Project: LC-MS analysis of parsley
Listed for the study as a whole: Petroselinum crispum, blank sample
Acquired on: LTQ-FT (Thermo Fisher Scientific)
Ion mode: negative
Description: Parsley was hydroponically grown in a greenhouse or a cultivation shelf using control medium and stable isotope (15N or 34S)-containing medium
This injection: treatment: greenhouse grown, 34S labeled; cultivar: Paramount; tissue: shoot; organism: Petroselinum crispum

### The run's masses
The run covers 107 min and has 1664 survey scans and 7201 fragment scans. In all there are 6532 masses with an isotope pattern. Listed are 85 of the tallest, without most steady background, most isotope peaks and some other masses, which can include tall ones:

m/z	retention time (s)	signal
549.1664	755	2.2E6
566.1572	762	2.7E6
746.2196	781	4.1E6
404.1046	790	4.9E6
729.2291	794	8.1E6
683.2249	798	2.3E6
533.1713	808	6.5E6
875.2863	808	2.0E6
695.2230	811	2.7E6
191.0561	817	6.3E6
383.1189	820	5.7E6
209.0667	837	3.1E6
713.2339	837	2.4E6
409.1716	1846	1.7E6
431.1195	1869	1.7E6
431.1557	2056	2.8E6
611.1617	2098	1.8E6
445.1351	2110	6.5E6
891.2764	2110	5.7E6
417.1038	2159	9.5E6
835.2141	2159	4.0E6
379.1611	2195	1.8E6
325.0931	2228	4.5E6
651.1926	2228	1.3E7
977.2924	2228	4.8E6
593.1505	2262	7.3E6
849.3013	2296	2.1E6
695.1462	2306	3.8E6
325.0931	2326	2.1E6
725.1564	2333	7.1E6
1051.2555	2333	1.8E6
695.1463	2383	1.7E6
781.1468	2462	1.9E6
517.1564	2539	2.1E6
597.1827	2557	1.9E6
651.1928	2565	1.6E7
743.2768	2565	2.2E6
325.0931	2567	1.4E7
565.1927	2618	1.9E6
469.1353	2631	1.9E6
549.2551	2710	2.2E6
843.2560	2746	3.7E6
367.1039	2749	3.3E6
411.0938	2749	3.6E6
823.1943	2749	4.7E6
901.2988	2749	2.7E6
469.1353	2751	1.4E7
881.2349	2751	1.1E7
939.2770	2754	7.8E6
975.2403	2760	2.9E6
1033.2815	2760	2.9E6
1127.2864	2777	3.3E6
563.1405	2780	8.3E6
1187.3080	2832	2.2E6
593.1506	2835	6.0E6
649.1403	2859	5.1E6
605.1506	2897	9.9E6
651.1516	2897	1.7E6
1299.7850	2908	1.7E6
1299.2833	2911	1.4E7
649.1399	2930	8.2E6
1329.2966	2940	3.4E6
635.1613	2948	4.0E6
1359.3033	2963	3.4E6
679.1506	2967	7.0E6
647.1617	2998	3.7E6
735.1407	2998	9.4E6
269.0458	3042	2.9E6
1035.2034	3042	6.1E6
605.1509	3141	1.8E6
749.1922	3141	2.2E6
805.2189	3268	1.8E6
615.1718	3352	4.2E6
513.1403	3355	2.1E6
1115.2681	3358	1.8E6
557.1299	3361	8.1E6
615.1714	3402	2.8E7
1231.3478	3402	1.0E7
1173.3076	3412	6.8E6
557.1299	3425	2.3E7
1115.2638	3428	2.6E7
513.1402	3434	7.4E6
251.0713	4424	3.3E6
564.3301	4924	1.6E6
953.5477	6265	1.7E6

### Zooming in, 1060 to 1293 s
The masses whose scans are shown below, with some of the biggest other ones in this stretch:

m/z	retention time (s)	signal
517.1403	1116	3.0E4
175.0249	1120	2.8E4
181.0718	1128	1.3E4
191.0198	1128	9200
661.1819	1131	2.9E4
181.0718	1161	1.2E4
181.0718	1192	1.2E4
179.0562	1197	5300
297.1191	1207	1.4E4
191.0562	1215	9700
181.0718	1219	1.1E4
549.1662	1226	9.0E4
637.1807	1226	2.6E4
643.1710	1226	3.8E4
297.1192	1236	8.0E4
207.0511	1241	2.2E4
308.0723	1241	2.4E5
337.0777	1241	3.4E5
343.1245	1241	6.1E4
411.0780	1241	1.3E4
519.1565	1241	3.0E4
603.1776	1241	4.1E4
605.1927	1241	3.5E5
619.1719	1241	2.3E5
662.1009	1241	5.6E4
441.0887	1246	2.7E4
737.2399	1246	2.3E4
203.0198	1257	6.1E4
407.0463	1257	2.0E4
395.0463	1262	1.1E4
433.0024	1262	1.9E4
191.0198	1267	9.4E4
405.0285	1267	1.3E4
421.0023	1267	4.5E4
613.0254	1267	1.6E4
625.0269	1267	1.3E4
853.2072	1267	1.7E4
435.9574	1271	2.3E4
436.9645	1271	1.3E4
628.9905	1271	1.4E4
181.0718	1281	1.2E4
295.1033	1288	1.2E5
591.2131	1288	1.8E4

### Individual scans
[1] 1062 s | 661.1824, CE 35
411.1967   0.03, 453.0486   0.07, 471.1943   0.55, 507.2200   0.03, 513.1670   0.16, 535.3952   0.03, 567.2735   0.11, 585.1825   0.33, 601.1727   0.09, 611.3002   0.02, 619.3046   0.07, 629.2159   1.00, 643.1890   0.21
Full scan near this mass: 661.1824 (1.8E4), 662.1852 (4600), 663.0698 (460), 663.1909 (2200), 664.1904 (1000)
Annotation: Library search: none. No confident formula.

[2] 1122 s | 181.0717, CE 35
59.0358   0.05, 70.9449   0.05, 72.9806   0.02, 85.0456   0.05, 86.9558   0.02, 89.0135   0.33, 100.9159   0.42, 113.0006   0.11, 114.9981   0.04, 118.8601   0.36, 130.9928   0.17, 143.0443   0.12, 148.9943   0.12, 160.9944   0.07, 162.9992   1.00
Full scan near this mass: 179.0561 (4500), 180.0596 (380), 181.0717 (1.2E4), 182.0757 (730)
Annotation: Best ion formula, uncertain: C6H13O6-. Much of the strong signal is not assigned to this ion.

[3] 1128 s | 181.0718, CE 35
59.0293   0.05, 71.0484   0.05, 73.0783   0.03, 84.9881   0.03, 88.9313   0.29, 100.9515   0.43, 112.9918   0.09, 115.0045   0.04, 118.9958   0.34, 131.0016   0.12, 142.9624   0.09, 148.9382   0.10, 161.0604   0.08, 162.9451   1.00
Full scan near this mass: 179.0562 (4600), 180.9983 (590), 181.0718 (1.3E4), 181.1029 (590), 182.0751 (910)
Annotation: Best ion formula, uncertain: C6H13O6-. A better scan would help confirm this. Much of the strong signal is not assigned to this ion.

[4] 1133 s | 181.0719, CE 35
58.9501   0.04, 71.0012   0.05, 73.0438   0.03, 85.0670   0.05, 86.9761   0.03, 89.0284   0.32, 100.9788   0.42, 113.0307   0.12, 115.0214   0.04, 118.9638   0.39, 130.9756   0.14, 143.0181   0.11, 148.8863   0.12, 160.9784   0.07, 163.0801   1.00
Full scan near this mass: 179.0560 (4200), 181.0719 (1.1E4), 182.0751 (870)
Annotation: Best ion formula, uncertain: C6H13O6-. A better scan would help confirm this. Much of the strong signal is not assigned to this ion.

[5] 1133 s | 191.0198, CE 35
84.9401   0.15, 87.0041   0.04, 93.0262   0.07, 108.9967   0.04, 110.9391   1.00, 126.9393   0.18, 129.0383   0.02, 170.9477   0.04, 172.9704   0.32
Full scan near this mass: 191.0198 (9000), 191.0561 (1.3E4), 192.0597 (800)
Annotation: Best ion formula, uncertain: C6H7O7-. A better scan would help confirm this. Much of the strong signal is not assigned to this ion. The spectrum may be mixed.

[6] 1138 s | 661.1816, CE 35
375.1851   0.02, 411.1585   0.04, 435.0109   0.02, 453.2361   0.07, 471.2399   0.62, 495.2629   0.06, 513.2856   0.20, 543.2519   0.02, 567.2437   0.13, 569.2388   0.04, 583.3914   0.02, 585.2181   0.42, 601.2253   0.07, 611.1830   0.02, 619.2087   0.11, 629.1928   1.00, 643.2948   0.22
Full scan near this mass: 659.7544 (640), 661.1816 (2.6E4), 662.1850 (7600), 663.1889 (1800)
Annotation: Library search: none. Tentative formulas, best first: C28H39O14P2-, score 0.69. The first would be C28H40O14P2 as [M-H]-.

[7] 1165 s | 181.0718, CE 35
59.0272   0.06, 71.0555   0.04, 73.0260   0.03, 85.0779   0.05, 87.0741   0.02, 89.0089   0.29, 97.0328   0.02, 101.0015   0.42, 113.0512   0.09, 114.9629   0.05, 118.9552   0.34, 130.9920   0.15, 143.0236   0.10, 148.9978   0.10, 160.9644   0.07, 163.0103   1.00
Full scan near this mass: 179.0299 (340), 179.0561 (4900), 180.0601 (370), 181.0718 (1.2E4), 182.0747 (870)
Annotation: Best ion formula, uncertain: C6H13O6-. A better scan would help confirm this. Much of the strong signal is not assigned to this ion.

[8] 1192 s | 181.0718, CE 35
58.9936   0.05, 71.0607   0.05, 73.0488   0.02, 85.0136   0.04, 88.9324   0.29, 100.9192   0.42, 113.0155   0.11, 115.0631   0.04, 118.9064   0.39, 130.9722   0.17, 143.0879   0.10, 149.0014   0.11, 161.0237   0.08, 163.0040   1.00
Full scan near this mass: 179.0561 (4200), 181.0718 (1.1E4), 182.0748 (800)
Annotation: Best ion formula, uncertain: C6H13O6-. A better scan would help confirm this. Much of the strong signal is not assigned to this ion.

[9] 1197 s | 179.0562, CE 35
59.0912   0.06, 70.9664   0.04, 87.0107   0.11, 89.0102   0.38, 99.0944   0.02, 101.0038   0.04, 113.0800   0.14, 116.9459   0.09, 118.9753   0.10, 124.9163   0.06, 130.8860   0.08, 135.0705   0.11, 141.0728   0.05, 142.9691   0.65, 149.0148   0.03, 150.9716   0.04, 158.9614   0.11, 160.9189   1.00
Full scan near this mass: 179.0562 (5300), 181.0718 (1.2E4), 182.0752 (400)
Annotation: Best ion formula, uncertain: C6H11O6-. A better scan would help confirm this. Much of the strong signal is not assigned to this ion.

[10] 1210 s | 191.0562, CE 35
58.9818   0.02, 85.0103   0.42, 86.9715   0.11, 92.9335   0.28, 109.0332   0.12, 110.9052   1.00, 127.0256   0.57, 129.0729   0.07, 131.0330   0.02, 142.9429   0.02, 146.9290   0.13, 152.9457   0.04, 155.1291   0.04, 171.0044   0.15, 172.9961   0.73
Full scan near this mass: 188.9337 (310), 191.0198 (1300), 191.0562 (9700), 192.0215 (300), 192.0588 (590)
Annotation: Best ion formula, uncertain: C7H11O6-. Much of the strong signal is not assigned to this ion.

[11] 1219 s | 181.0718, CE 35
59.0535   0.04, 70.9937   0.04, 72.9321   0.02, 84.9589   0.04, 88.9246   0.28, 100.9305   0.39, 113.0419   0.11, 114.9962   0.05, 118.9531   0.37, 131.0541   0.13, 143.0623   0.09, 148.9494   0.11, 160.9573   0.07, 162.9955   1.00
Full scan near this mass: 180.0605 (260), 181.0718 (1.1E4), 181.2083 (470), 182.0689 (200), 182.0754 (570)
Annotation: Best ion formula, uncertain: C6H13O6-. Much of the strong signal is not assigned to this ion.

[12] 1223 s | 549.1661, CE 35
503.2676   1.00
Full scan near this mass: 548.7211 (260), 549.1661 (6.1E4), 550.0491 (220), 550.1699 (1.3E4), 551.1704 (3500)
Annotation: Best ion formula, uncertain: C19H33O18-. A better scan would help confirm this. Much of the strong signal is not assigned to this ion.

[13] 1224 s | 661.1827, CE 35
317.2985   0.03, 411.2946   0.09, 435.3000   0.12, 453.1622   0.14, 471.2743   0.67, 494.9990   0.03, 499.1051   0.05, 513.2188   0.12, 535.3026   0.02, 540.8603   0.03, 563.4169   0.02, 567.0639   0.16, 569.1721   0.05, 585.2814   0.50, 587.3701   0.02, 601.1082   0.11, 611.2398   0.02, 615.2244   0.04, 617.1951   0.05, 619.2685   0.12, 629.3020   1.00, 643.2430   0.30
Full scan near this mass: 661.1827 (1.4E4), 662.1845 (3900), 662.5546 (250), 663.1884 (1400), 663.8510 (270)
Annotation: Best ion formula, uncertain: C24H37O21-. This ion alone may not settle the call. Much of the strong signal is not assigned to this ion.

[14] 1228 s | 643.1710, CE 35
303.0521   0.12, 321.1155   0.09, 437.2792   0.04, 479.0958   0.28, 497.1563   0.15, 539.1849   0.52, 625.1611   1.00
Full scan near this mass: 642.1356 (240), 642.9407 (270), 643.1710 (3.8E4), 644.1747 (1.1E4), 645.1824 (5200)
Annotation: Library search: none. Tentative formulas, best first: C37H27N2O9-, score 0.52. The first would be C37H28N2O9 as [M-H]-. Under C37H27N2O9-: assigned ions: 625.1611 C37H25N2O8-, 303.0521 C15H11O7-. Mass differences fit H2O to 625.1611.

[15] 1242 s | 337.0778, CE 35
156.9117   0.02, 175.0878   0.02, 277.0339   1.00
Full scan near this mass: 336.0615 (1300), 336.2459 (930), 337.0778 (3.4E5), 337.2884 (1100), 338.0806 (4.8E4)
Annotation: Best ion formula, uncertain: C12H17O11-. A better scan would help confirm this. Much of the strong signal is not assigned to this ion.

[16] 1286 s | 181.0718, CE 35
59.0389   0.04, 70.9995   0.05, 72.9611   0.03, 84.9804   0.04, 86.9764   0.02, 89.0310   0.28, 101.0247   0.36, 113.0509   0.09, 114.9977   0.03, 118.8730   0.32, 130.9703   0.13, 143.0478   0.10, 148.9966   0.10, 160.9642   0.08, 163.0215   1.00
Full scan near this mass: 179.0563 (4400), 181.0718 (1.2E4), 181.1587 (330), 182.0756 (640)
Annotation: Best ion formula, uncertain: C6H13O6-. Much of the strong signal is not assigned to this ion.

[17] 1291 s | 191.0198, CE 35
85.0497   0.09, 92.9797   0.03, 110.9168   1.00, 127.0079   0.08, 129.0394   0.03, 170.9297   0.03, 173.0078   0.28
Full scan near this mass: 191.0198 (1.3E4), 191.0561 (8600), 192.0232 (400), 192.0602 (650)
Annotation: Likely inorganic or metal-containing ion. A better scan would help confirm this.

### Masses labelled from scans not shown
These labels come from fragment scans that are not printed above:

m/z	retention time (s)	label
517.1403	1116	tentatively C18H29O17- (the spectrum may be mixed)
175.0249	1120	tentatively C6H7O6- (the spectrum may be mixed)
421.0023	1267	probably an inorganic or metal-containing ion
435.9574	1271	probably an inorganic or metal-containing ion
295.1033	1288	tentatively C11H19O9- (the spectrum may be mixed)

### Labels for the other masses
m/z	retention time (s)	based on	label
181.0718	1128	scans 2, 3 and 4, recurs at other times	tentatively C6H13O6- (the spectrum may be mixed) (perhaps background, or a peak's tail)
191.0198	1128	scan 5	tentatively C6H7O7- (the spectrum may be mixed)
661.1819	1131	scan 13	tentatively C24H37O21- (the spectrum may be mixed)
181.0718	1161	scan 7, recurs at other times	tentatively C6H13O6- (the spectrum may be mixed) (perhaps background, or a peak's tail)
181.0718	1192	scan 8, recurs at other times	tentatively C6H13O6- (the spectrum may be mixed) (perhaps background, or a peak's tail)
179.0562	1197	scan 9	tentatively C6H11O6- (the spectrum may be mixed)
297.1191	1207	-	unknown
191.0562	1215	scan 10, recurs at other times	tentatively C7H11O6- (the spectrum may be mixed) (perhaps background, or a peak's tail)
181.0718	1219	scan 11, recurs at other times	tentatively C6H13O6- (the spectrum may be mixed) (perhaps background, or a peak's tail)
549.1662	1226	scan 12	tentatively C19H33O18- (the spectrum may be mixed)
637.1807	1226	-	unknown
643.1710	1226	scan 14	unknown
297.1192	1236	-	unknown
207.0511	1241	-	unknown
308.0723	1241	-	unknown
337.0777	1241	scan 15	tentatively C12H17O11- (the spectrum may be mixed)
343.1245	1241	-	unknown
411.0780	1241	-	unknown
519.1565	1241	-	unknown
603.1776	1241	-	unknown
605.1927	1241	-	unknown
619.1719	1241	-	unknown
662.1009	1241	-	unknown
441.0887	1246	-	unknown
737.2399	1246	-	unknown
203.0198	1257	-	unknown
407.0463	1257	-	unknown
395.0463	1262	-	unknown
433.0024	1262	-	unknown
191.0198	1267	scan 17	probably an inorganic or metal-containing ion
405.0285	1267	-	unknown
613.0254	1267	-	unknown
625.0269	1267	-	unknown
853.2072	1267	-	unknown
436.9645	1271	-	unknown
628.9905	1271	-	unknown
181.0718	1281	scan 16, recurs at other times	tentatively C6H13O6- (the spectrum may be mixed) (perhaps background, or a peak's tail)
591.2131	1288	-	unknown